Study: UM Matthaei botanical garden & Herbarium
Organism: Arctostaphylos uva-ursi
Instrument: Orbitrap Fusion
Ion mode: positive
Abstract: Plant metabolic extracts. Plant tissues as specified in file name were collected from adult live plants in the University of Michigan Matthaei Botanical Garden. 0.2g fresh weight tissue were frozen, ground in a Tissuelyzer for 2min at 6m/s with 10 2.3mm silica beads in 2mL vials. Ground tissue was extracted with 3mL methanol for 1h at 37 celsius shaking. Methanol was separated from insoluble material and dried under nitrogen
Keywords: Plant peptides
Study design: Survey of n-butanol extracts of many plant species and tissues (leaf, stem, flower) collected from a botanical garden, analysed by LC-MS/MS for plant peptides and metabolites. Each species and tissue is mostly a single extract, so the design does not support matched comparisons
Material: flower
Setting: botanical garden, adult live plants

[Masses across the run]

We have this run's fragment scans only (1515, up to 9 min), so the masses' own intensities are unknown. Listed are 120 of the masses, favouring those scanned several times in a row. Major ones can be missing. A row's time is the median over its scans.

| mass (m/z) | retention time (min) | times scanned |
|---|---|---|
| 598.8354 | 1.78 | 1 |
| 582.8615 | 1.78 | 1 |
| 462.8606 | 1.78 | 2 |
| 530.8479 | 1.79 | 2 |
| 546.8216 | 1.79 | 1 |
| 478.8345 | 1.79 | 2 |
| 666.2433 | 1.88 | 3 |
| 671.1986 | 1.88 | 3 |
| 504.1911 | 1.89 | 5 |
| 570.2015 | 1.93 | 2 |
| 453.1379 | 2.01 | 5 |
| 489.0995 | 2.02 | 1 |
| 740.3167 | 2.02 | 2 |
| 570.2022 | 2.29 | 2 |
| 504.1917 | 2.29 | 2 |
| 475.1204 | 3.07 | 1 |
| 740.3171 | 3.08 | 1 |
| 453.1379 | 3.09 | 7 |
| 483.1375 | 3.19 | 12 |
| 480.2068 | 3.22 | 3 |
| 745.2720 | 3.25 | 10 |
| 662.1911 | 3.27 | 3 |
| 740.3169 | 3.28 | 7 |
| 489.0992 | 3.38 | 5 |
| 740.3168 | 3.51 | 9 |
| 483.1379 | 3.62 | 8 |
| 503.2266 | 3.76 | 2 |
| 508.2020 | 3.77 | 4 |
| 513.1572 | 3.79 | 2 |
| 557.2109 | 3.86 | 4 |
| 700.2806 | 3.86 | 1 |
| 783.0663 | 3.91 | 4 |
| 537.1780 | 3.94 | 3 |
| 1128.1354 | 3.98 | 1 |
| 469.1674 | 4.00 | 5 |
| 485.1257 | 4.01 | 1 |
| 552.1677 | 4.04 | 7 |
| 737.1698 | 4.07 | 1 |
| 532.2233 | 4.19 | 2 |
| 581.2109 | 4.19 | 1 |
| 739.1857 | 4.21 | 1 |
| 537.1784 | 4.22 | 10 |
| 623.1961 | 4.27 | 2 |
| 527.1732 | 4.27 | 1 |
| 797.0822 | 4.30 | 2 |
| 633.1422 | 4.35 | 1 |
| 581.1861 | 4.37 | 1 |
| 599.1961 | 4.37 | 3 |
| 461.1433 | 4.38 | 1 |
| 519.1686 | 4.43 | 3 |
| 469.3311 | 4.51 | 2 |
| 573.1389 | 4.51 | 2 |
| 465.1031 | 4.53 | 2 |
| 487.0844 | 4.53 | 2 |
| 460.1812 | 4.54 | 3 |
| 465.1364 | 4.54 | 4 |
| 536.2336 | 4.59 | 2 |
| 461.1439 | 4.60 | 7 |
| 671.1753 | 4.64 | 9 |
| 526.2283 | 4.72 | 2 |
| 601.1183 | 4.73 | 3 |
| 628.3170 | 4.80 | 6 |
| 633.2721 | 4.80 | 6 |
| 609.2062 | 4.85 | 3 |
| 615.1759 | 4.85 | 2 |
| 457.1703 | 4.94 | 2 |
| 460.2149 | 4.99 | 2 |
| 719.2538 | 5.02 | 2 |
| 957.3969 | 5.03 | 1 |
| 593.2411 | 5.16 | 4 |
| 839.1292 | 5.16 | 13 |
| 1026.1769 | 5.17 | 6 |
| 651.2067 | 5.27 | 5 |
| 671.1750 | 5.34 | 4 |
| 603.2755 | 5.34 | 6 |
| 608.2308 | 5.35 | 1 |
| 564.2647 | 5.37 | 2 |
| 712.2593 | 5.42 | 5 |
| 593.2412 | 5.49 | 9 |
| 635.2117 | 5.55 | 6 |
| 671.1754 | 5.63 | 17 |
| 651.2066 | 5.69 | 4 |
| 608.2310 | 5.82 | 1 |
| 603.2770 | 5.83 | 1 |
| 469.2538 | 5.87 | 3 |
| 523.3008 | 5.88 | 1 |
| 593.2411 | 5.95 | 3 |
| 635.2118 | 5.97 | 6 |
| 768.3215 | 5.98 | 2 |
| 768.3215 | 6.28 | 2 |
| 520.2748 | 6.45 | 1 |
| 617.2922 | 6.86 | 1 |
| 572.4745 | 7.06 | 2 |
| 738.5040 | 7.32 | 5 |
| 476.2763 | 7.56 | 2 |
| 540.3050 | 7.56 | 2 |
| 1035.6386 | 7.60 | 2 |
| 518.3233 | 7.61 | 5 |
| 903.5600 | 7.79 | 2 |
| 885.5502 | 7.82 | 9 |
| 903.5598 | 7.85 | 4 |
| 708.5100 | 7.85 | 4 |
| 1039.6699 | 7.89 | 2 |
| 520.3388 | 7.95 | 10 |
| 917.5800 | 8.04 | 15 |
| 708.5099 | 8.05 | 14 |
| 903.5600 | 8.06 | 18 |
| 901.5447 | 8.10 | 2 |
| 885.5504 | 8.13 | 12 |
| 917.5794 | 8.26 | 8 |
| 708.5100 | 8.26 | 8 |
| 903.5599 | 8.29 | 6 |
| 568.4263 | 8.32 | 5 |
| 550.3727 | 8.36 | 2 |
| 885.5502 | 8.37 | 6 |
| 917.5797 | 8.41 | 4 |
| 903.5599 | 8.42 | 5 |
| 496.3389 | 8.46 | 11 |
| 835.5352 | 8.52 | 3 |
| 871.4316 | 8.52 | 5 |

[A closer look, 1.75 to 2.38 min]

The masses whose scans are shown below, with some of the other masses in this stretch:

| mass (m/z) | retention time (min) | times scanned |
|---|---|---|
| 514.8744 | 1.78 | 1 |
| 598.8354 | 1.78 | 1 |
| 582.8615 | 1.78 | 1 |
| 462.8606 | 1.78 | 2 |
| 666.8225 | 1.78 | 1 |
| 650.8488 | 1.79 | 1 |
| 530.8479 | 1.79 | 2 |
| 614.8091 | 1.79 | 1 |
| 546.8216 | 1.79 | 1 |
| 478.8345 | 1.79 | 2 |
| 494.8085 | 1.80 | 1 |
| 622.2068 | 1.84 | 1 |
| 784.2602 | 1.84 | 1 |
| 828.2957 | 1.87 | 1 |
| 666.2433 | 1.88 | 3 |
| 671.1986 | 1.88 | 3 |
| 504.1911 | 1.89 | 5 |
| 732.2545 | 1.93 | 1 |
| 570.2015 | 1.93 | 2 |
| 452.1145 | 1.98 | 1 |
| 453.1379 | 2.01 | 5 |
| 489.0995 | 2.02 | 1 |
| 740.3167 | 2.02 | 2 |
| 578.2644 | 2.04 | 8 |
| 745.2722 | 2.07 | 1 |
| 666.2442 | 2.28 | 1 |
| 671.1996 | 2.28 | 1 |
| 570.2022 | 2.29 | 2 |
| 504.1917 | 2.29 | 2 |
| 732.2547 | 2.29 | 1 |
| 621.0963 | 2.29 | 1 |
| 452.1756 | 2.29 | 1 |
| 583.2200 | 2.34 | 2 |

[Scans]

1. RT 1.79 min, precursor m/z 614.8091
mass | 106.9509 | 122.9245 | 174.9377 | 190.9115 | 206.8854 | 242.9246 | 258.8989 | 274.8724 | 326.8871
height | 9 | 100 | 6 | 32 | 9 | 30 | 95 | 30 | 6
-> Likely inorganic or metal-containing ion. Confidence 0.80.

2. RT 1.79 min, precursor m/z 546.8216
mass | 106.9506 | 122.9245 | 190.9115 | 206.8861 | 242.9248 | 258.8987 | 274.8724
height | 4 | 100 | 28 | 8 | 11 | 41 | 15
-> Likely inorganic or metal-containing ion. Confidence 0.80.

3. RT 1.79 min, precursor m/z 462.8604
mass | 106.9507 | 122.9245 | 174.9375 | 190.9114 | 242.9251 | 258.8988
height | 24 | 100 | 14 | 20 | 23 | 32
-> Likely inorganic or metal-containing ion. Confidence 0.80.

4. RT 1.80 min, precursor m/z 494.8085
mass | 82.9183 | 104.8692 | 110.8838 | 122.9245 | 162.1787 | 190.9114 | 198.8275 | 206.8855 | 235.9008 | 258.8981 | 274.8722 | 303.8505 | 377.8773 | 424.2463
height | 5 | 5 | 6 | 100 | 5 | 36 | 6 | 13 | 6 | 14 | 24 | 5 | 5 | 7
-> Likely inorganic or metal-containing ion. Confidence 0.80.

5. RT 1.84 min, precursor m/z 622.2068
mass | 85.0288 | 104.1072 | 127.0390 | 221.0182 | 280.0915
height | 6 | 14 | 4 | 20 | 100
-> Ion formula probably C22H38NO19+. The selected precursor is its M+2 isotope peak.

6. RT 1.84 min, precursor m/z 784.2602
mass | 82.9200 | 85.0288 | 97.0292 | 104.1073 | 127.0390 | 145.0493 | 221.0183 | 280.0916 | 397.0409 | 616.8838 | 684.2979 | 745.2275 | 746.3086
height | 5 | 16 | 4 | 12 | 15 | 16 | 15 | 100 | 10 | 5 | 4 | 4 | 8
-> Low-mass fragments fit 104.1073 C5H14NO+, 85.0288 C4H5O2+. No formula scored well. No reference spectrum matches.

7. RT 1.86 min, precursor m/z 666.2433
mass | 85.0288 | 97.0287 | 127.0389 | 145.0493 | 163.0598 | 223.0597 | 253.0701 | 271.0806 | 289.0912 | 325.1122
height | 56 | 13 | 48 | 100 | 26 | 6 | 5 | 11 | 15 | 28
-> Likely formula C24H40O20 ([M+NH4]+, ion C24H44NO20+). Confidence 0.99. Likely class: Organooxygen compounds.
Peaks: 85.0288 = C4H5O2+; 97.0287 = C5H5O2+; 127.0389 = C6H7O3+; 145.0493 = C6H9O4+; 163.0598 = C6H11O5+; 223.0597 = C11H11O5+; 253.0701 = C12H13O6+; 271.0806 = C12H15O7+; 289.0912 = C12H17O8+; 325.1122 = C12H21O10+
Possible structures for C24H40O20 [M+NH4]+ (probability): Cyclotetraglucose, OCC1OC2OCC3OC(OC4C(O)C(CO)OC(OCC5OC(OC(C1O)C2O)C(O)C(O)C5O)C4O)C(O)C(O)C3O (0.07); OC1C2COC3OC(COC4OC(COC5OC(COC(O2)C(O)C1O)C(O)C(O)C5O)C(O)C(O)C4O)C(O)C(O)C3O (0.05); something else (0.88)

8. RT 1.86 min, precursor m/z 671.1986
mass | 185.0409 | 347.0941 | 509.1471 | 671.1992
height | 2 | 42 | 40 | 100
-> Comes out with scan 7, and the two masses fit one molecule, C24H40O20, as [M+NH4]+ there and [M+Na]+ here. The ion is then C24H40NaO20+.
Peaks: 347.0941 = C12H20NaO10+; 509.1471 = C18H30NaO15+ (loss of C6H10O5); 671.1992 = C24H40NaO20+ (precursor)

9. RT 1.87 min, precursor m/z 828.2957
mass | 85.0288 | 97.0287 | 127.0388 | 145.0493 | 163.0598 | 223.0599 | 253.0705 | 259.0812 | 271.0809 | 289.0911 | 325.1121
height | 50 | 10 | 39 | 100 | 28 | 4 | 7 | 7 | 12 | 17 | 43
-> Likely formula C30H50O25 ([M+NH4]+, ion C30H54NO25+). Confidence 0.98.
Peaks: 85.0288 = C4H5O2+; 97.0287 = C5H5O2+; 127.0388 = C6H7O3+; 145.0493 = C6H9O4+; 163.0598 = C6H11O5+; 223.0599 = C11H11O5+; 253.0705 = C12H13O6+; 259.0812 = C11H15O7+; 271.0809 = C12H15O7+; 289.0911 = C12H17O8+; 325.1121 = C12H21O10+

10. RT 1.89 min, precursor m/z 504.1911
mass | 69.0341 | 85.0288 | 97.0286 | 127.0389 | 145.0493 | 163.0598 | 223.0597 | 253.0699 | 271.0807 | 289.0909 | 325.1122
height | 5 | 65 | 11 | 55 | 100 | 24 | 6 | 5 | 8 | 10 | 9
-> Likely formula C18H30O15 ([M+NH4]+, ion C18H34NO15+). Confidence 0.99. Likely class: Organooxygen compounds.
Peaks: 69.0341 = C4H5O+; 85.0288 = C4H5O2+; 97.0286 = C5H5O2+; 127.0389 = C6H7O3+; 145.0493 = C6H9O4+; 163.0598 = C6H11O5+; 223.0597 = C11H11O5+; 253.0699 = C12H13O6+; 271.0807 = C12H15O7+; 325.1122 = C12H21O10+ (loss of C6H13NO5)

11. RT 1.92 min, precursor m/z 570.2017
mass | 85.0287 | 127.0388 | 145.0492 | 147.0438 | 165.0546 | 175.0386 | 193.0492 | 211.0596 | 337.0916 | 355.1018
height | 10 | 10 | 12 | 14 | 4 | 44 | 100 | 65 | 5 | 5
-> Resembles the [M+NH4]+ spectrum of Rehmannioside A (OCC1OC(OCC2OC(OC3OC=CC4C(O)C5OC5(CO)C34)C(O)C(O)C2O)C(O)C(O)C1O, m/z 542.2079); the precursor differs by +CO. Ion C22H36NO16+, neutral C22H32O16. Treat the relationship as a lead only.
Peaks: 85.0287 = C4H5O2+; 127.0388 = C6H7O3+; 145.0492 = C6H9O4+; 147.0438 = C9H7O2+; 165.0546 = C9H9O3+; 175.0386 = C10H7O3+; 193.0492 = C10H9O4+; 211.0596 = C10H11O5+

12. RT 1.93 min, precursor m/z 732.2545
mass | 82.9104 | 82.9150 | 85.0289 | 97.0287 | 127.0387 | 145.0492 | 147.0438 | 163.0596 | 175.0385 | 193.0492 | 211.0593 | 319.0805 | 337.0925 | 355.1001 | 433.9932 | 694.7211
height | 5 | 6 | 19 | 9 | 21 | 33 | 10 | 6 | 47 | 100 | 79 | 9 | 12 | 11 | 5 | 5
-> Likely formula C28H42O21 ([M+NH4]+, ion C28H46NO21+). Confidence 0.96. Likely class: Prenol lipids.
Peaks: 85.0289 = C4H5O2+; 97.0287 = C5H5O2+; 127.0387 = C6H7O3+; 145.0492 = C6H9O4+; 147.0438 = C9H7O2+; 163.0596 = C6H11O5+; 175.0385 = C10H7O3+; 193.0492 = C10H9O4+; 211.0593 = C10H11O5+; 319.0805 = C16H15O7+; 337.0925 = C16H17O8+

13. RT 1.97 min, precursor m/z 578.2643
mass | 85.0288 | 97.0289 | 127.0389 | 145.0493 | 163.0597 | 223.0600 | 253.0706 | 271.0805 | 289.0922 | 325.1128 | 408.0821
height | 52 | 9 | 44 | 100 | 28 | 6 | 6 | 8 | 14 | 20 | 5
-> Tentatively CCCCOC1OC(COC2OC(COC3OC(CO)C(O)C(O)C3O)C(O)C(O)C2O)C(O)C(O)C1O or a related isomer (C22H40O16, [M+NH4]+). Confidence 0.51.
Peaks: 85.0288 = C4H5O2+; 97.0289 = C5H5O2+; 127.0389 = C6H7O3+; 145.0493 = C6H9O4+; 163.0597 = C6H11O5+; 223.0600 = C11H11O5+; 253.0706 = C12H13O6+; 271.0805 = C12H15O7+; 289.0922 = C12H17O8+; 325.1128 = C12H21O10+

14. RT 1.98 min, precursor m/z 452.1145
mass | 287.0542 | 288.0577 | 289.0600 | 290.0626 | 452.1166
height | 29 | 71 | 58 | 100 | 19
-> Losses from the precursor: C6H10O5 to 290.0626. Ranked ion formulas (unconfirmed): C24H19FNO7+ 0.23; C22H23NNaO6S+ 0.11. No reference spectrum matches.

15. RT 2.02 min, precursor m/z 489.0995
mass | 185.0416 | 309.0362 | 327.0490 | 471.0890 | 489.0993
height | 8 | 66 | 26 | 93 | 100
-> Likely formula C21H22O12 ([M+Na]+, ion C21H22NaO12+). Confidence 0.98.
Peaks: 185.0416 = C6H10NaO5+; 309.0362 = C15H10NaO6+ (loss of C6H12O6); 327.0490 = C15H12NaO7+ (loss of C6H10O5); 471.0890 = C21H20NaO11+ (loss of H2O); 489.0993 = C21H22NaO12+ (precursor)

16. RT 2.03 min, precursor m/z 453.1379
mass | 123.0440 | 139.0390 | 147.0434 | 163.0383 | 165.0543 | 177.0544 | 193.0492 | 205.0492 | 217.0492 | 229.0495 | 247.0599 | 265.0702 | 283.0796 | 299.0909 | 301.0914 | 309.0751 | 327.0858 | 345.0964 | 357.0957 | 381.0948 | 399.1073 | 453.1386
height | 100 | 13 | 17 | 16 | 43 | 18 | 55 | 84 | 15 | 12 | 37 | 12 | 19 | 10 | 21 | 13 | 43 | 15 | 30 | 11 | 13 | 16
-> Tentatively Catechin 6-C-glucoside, OCC1OC(c2c(O)cc3c(c2O)CC(O)C(c2ccc(O)c(O)c2)O3)C(O)C(O)C1O or a related isomer (C21H24O11, [M+H]+). Confidence 0.51. Likely class: Flavonoids.
Peaks: 123.0440 = C7H7O2+; 139.0390 = C7H7O3+; 147.0434 = C9H7O2+; 163.0383 = C9H7O3+; 165.0543 = C9H9O3+; 177.0544 = C10H9O3+; 193.0492 = C10H9O4+; 205.0492 = C11H9O4+; 217.0492 = C12H9O4+; 229.0495 = C13H9O4+; 247.0599 = C13H11O5+; 265.0702 = C13H13O6+ (loss of C8H12O5); 299.0909 = C17H15O5+ (loss of C4H10O6); 301.0914 = C13H17O8+ (loss of C8H8O3); 309.0751 = C18H13O5+; 327.0858 = C18H15O6+; 345.0964 = C18H17O7+ (loss of C3H8O4); 357.0957 = C19H17O7+; 399.1073 = C21H19O8+ (loss of 3 H2O); 453.1386 = C21H25O11+ (precursor)
Possible structures for C21H24O11 [M+H]+ (probability): Catechin 6-C-glucoside, OCC1OC(c2c(O)cc3c(c2O)CC(O)C(c2ccc(O)c(O)c2)O3)C(O)C(O)C1O (0.12); epicatechin 8-C-beta-D-glucopyranoside, OCC1OC(c2c(O)cc(O)c3c2OC(c2ccc(O)c(O)c2)C(O)C3)C(O)C(O)C1O (0.06); O=C(Cc1ccc(O)c(O)c1)Cc1c(O)cc(O)c(C2OC(CO)C(O)C(O)C2O)c1O (0.04); something else (0.78)

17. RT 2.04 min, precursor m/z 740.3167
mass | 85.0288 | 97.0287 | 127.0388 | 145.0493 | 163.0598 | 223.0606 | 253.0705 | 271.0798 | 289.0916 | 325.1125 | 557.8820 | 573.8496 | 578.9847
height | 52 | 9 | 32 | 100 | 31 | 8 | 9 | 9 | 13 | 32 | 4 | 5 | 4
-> Likely formula C28H50O21 ([M+NH4]+, ion C28H54NO21+). Confidence 0.97. Likely class: Organooxygen compounds.
Peaks: 85.0288 = C4H5O2+; 97.0287 = C5H5O2+; 127.0388 = C6H7O3+; 145.0493 = C6H9O4+; 163.0598 = C6H11O5+; 223.0606 = C11H11O5+; 253.0705 = C12H13O6+; 289.0916 = C12H17O8+; 325.1125 = C12H21O10+

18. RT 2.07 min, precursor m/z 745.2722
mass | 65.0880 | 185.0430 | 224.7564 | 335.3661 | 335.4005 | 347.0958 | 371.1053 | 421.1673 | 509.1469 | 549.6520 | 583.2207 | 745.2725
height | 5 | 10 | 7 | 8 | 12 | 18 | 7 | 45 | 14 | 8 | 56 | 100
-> Appears at about the same time as scan 17, and the two masses fit one molecule, C28H50O21, as [M+NH4]+ there and [M+Na]+ here. The ion is then C28H50NaO21+.
Peaks: 185.0430 = C6H10NaO5+; 347.0958 = C12H20NaO10+; 421.1673 = C16H30NaO11+; 509.1469 = C18H30NaO15+; 583.2207 = C22H40NaO16+ (loss of C6H10O5); 745.2725 = C28H50NaO21+ (precursor)

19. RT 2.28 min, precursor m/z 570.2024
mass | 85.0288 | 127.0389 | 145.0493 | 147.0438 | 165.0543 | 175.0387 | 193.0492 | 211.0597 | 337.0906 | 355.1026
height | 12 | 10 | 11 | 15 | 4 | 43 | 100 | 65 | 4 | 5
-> Level 3: related to the [M+NH4]+ ion of Rehmannioside A, OCC1OC(OCC2OC(OC3OC=CC4C(O)C5OC5(CO)C34)C(O)C(O)C2O)C(O)C(O)C1O, with +CO (+27.9949 Da). Formula C22H32O16, [M+NH4]+. Treat the relationship as a lead only.
Peaks: 85.0288 = C4H5O2+; 127.0389 = C6H7O3+; 145.0493 = C6H9O4+; 147.0438 = C9H7O2+; 165.0543 = C9H9O3+; 175.0387 = C10H7O3+; 193.0492 = C10H9O4+; 211.0597 = C10H11O5+

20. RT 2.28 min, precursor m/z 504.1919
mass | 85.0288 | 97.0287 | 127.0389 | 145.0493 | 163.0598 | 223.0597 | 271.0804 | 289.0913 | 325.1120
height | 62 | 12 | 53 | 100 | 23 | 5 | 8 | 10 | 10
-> Likely formula C18H30O15 ([M+NH4]+, ion C18H34NO15+). Confidence 0.98. Likely class: Organooxygen compounds.
Peaks: 85.0288 = C4H5O2+; 97.0287 = C5H5O2+; 127.0389 = C6H7O3+; 145.0493 = C6H9O4+; 163.0598 = C6H11O5+; 223.0597 = C11H11O5+; 271.0804 = C12H15O7+; 325.1120 = C12H21O10+ (loss of C6H13NO5)

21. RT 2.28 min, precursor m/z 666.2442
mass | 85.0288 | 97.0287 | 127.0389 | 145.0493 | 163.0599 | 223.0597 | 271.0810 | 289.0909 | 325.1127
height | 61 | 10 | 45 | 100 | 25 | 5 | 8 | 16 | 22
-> Likely formula C24H40O20 ([M+NH4]+, ion C24H44NO20+). Confidence 0.99. Likely class: Organooxygen compounds.
Peaks: 85.0288 = C4H5O2+; 97.0287 = C5H5O2+; 127.0389 = C6H7O3+; 145.0493 = C6H9O4+; 163.0599 = C6H11O5+; 223.0597 = C11H11O5+; 271.0810 = C12H15O7+; 289.0909 = C12H17O8+; 325.1127 = C12H21O10+
Possible structures for C24H40O20 [M+NH4]+ (probability): Cyclotetraglucose, OCC1OC2OCC3OC(OC4C(O)C(CO)OC(OCC5OC(OC(C1O)C2O)C(O)C(O)C5O)C4O)C(O)C(O)C3O (0.07); OC1C2COC3OC(COC4OC(COC5OC(COC(O2)C(O)C1O)C(O)C(O)C5O)C(O)C(O)C4O)C(O)C(O)C3O (0.05); something else (0.88)

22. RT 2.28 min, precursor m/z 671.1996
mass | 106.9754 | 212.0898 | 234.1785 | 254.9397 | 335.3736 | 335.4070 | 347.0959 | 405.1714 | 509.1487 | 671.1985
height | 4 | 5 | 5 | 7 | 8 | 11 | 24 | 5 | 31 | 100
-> Elutes with scan 21, and the two masses fit one molecule, C24H40O20, as [M+NH4]+ there and [M+Na]+ here. The ion is then C24H40NaO20+.
Peaks: 347.0959 = C12H20NaO10+; 405.1714 = C16H30NaO10+; 509.1487 = C18H30NaO15+ (loss of C6H10O5); 671.1985 = C24H40NaO20+ (precursor)

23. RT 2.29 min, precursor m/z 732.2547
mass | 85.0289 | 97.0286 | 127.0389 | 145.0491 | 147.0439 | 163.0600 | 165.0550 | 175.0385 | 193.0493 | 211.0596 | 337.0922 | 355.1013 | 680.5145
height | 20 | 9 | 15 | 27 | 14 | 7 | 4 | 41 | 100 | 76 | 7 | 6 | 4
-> Likely formula C28H42O21 ([M+NH4]+, ion C28H46NO21+). Confidence 0.96. Likely class: Prenol lipids.
Peaks: 85.0289 = C4H5O2+; 97.0286 = C5H5O2+; 127.0389 = C6H7O3+; 145.0491 = C6H9O4+; 147.0439 = C9H7O2+; 163.0600 = C6H11O5+; 165.0550 = C9H9O3+; 175.0385 = C10H7O3+; 193.0493 = C10H9O4+; 211.0596 = C10H11O5+; 337.0922 = C16H17O8+; 355.1013 = C16H19O9+

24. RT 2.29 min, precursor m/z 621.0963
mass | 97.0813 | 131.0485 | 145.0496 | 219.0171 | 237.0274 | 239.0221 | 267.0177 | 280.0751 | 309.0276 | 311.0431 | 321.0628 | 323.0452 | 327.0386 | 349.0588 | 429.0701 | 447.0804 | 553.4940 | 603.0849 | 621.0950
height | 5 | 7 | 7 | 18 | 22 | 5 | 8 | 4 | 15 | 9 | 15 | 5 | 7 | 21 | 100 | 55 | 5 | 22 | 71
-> Losses from the precursor: H2O to 603.0849. Ranked ion formulas (unconfirmed): C22H26N2O17P+ 0.09. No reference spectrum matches.

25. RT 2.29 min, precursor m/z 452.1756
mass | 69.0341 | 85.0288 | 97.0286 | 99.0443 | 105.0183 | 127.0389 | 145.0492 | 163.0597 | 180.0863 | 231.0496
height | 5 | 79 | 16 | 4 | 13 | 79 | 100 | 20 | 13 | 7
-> Likely formula C18H26O12 ([M+NH4]+, ion C18H30NO12+). Confidence 0.98. Likely class: Organooxygen compounds.
Peaks: 69.0341 = C4H5O+; 85.0288 = C4H5O2+; 97.0286 = C5H5O2+; 99.0443 = C5H7O2+; 105.0183 = C3H5O4+; 127.0389 = C6H7O3+; 145.0492 = C6H9O4+; 163.0597 = C6H11O5+; 180.0863 = C6H14NO5+; 231.0496 = C9H11O7+
Possible structures for C18H26O12 [M+NH4]+ (probability): OCC1OC(OCC2OC(Oc3ccc(O)cc3)C(O)C(O)C2O)C(O)C(O)C1O (0.07); OCC1OC(OC2C(Oc3ccc(O)cc3)OC(CO)C(O)C2O)C(O)C(O)C1O (0.05); something else (0.88)

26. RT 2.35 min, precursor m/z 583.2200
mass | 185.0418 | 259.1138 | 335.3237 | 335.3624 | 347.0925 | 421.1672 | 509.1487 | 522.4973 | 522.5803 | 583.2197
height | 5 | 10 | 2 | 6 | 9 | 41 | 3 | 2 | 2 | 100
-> Losses from the precursor: C6H10O5 to 421.1672, C12H20O10 to 259.1138. No formula scored well. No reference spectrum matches.

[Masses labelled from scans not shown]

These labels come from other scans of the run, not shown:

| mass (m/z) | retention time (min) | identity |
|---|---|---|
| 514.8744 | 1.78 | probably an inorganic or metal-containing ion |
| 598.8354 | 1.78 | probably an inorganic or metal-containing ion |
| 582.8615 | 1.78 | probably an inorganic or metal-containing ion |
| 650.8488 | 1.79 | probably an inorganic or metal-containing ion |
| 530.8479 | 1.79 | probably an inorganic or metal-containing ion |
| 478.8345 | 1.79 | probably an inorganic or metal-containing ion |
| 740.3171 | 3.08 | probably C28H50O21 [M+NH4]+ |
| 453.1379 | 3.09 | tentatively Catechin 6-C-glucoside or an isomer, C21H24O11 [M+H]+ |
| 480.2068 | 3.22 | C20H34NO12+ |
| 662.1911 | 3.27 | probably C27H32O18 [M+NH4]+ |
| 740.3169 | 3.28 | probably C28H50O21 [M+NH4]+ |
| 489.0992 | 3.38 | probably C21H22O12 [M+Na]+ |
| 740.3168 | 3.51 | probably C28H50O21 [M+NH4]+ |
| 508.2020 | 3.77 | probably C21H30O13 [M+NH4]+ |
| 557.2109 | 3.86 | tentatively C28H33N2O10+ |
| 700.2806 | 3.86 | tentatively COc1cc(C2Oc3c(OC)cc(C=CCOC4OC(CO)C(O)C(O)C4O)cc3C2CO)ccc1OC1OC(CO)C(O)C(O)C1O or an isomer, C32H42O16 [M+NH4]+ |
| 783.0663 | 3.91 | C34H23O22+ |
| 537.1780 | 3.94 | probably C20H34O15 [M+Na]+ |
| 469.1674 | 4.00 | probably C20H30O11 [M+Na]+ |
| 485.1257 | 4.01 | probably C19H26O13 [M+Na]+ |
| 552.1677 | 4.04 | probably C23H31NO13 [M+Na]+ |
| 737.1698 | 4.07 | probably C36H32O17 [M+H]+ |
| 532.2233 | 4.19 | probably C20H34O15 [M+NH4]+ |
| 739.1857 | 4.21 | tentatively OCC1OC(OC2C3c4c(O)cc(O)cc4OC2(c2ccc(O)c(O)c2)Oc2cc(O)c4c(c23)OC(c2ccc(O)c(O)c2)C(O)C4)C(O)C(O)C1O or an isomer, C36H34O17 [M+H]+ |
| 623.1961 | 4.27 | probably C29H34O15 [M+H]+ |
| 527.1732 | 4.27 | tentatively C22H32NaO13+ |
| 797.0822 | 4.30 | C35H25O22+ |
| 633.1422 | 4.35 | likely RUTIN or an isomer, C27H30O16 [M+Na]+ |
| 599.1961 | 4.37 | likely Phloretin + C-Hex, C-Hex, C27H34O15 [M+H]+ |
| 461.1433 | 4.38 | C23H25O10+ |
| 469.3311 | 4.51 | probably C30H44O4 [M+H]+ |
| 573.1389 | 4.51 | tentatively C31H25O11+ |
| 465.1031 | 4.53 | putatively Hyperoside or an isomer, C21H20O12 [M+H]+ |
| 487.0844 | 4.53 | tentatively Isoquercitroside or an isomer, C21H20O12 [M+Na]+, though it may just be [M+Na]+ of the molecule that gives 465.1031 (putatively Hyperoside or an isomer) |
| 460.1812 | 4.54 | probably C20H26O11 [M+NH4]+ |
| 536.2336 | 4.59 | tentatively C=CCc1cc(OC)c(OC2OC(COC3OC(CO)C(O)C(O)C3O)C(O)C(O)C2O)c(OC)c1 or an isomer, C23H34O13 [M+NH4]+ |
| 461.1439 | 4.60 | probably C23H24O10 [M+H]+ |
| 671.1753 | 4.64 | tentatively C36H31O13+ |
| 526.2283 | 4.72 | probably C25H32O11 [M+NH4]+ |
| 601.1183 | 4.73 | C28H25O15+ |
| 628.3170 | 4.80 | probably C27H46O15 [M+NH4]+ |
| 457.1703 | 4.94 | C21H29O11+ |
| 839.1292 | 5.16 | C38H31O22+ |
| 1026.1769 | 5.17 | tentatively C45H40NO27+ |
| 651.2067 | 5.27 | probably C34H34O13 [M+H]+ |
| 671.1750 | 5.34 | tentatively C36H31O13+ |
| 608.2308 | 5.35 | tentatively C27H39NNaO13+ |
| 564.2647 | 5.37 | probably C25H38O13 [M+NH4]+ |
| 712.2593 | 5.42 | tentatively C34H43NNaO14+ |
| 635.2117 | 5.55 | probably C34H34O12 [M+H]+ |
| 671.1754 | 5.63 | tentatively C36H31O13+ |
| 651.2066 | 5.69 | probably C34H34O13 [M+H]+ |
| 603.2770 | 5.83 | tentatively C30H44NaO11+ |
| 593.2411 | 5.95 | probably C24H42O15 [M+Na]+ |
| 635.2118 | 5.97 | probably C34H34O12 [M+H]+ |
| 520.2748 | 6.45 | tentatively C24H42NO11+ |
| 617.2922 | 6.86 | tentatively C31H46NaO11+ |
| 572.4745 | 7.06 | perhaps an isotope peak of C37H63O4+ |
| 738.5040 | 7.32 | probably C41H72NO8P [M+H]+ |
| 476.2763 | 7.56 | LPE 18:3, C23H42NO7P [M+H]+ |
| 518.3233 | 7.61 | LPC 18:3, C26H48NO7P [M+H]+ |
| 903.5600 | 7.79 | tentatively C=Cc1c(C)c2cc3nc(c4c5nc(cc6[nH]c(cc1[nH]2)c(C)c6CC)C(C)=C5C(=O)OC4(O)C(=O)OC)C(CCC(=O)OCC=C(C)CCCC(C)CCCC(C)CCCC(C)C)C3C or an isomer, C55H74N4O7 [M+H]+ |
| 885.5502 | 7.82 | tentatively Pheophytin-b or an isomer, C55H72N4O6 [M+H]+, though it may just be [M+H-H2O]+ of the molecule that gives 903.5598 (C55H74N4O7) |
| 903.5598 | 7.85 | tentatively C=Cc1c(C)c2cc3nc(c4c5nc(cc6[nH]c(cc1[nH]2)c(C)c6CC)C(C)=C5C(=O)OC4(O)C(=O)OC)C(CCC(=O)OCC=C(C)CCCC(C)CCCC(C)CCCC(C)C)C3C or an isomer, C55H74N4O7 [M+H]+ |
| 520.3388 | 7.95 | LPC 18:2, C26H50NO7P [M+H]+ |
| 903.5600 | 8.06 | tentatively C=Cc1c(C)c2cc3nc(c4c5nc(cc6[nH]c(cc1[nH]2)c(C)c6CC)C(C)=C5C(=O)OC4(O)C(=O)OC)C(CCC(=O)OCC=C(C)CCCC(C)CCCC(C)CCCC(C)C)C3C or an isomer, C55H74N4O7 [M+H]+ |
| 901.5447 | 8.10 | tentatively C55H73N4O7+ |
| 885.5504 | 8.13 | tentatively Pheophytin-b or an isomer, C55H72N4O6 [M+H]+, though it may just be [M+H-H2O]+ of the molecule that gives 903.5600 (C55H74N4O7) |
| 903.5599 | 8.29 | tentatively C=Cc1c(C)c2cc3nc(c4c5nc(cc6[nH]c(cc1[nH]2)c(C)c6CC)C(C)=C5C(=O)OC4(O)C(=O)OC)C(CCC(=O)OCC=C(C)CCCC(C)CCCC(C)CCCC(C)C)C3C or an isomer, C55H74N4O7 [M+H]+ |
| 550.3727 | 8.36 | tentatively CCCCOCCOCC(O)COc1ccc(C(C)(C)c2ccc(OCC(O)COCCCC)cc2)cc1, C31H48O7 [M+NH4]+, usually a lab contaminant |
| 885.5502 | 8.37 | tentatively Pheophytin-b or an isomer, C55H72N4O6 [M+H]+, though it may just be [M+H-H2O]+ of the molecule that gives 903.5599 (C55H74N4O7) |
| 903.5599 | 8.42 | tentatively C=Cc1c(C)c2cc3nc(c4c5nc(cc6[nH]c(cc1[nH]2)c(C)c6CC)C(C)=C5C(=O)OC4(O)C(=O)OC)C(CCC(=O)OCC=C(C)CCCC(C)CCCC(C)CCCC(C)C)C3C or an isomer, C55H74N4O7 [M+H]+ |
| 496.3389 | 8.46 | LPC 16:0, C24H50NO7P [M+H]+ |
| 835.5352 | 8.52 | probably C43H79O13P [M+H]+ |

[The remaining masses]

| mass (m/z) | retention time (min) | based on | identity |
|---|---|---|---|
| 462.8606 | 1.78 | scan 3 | probably an inorganic or metal-containing ion |
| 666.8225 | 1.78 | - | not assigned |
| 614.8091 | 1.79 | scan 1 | probably an inorganic or metal-containing ion |
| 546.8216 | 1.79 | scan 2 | probably an inorganic or metal-containing ion |
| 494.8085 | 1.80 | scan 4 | probably an inorganic or metal-containing ion |
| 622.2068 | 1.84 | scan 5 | perhaps an isotope peak of C22H38NO19+ |
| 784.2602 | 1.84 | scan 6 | not assigned |
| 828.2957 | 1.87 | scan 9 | probably C30H50O25 [M+NH4]+ |
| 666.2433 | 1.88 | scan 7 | probably C24H40O20 [M+NH4]+ |
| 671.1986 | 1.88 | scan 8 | C24H40NaO20+ |
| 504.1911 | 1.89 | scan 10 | probably C18H30O15 [M+NH4]+ |
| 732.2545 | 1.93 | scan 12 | probably C28H42O21 [M+NH4]+ |
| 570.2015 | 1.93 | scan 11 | probably C22H32O16 [M+NH4]+ |
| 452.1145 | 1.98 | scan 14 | not assigned |
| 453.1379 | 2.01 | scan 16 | tentatively Catechin 6-C-glucoside or an isomer, C21H24O11 [M+H]+ |
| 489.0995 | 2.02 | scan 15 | probably C21H22O12 [M+Na]+ |
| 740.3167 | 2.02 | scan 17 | probably C28H50O21 [M+NH4]+ |
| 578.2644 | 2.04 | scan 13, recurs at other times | tentatively CCCCOC1OC(COC2OC(COC3OC(CO)C(O)C(O)C3O)C(O)C(O)C2O)C(O)C(O)C1O or an isomer, C22H40O16 [M+NH4]+ (perhaps background, or a peak's tail) |
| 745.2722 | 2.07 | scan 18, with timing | probably [M+Na]+ of the molecule that gives 740.3167 (C28H50O21) |
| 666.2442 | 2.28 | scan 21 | probably C24H40O20 [M+NH4]+ |
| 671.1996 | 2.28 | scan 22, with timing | probably [M+Na]+ of the molecule that gives 666.2442 (C24H40O20) |
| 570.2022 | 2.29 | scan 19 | probably C22H32O16 [M+NH4]+ |
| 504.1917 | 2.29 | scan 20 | probably C18H30O15 [M+NH4]+ |
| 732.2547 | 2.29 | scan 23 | probably C28H42O21 [M+NH4]+ |
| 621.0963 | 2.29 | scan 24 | not assigned |
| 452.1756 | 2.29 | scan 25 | probably C18H26O12 [M+NH4]+ |
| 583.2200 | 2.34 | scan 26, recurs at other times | not assigned (perhaps background, or a peak's tail) |
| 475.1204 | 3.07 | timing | probably [M+Na]+ of the molecule that gives 453.1379 (tentatively Catechin 6-C-glucoside or an isomer) |
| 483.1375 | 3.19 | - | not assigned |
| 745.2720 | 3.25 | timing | probably [M+Na]+ of the molecule that gives 740.3169 (C28H50O21) |
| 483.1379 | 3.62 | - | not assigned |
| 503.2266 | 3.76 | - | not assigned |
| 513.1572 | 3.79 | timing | probably [M+Na]+ of the molecule that gives 508.2020 (C21H30O13) |
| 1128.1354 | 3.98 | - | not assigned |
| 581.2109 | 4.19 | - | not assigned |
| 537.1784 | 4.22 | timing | probably [M+Na]+ of the molecule that gives 532.2233 (C20H34O15) |
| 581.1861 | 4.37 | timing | probably [M+H-H2O]+ of the molecule that gives 599.1961 (likely Phloretin + C-Hex, C-Hex) |
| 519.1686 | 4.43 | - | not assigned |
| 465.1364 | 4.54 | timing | probably [M+Na]+ of the molecule that gives 460.1812 (C20H26O11) |
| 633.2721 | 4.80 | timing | probably [M+Na]+ of the molecule that gives 628.3170 (C27H46O15) |
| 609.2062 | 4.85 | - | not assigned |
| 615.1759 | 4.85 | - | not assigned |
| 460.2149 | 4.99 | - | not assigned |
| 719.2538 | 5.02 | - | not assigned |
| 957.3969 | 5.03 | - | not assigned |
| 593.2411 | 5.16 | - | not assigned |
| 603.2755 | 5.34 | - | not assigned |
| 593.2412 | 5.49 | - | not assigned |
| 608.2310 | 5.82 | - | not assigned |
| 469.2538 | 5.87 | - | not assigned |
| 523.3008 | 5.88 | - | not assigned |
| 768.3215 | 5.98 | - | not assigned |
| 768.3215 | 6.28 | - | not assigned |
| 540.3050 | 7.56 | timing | probably [M+Na]+ of the molecule that gives 518.3233 (LPC 18:3) |
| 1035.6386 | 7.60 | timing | probably [2M+H]+ of the molecule that gives 518.3233 (LPC 18:3) |
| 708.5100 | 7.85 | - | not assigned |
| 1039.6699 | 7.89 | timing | probably [2M+H]+ of the molecule that gives 520.3388 (LPC 18:2) |
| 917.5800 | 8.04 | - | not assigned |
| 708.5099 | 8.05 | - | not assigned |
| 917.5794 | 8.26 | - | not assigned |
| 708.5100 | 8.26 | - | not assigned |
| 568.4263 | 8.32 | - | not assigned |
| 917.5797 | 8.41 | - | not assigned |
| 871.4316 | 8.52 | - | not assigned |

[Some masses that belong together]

- At 2.02 min, 2 masses probably come from one molecule, C28H50O21: 740.3167 [M+NH4]+ and 745.2722 [M+Na]+.
- At 2.28 min, 2 masses probably come from one molecule, C24H40O20: 666.2442 [M+NH4]+ and 671.1996 [M+Na]+.
- At 3.09 min, 2 masses probably come from one molecule, tentatively Catechin 6-C-glucoside or an isomer (C21H24O11): 453.1379 [M+H]+ and 475.1204 [M+Na]+.
- At 3.28 min, 2 masses probably come from one molecule, C28H50O21: 740.3169 [M+NH4]+ and 745.2720 [M+Na]+.
- At 3.77 min, 2 masses probably come from one molecule, C21H30O13: 508.2020 [M+NH4]+ and 513.1572 [M+Na]+.
- At 4.19 min, 2 masses probably come from one molecule, C20H34O15: 532.2233 [M+NH4]+ and 537.1784 [M+Na]+.
- At 4.37 min, 2 masses probably come from one molecule, likely Phloretin + C-Hex, C-Hex (C27H34O15): 599.1961 [M+H]+ and 581.1861 [M+H-H2O]+.
- At 4.54 min, 2 masses probably come from one molecule, C20H26O11: 460.1812 [M+NH4]+ and 465.1364 [M+Na]+.
- At 4.80 min, 2 masses probably come from one molecule, C27H46O15: 628.3170 [M+NH4]+ and 633.2721 [M+Na]+.
- At 7.61 min, 3 masses probably come from one molecule, LPC 18:3 (C26H48NO7P): 518.3233 [M+H]+, 540.3050 [M+Na]+ and 1035.6386 [2M+H]+.
- At 7.95 min, 2 masses probably come from one molecule, LPC 18:2 (C26H50NO7P): 520.3388 [M+H]+ and 1039.6699 [2M+H]+.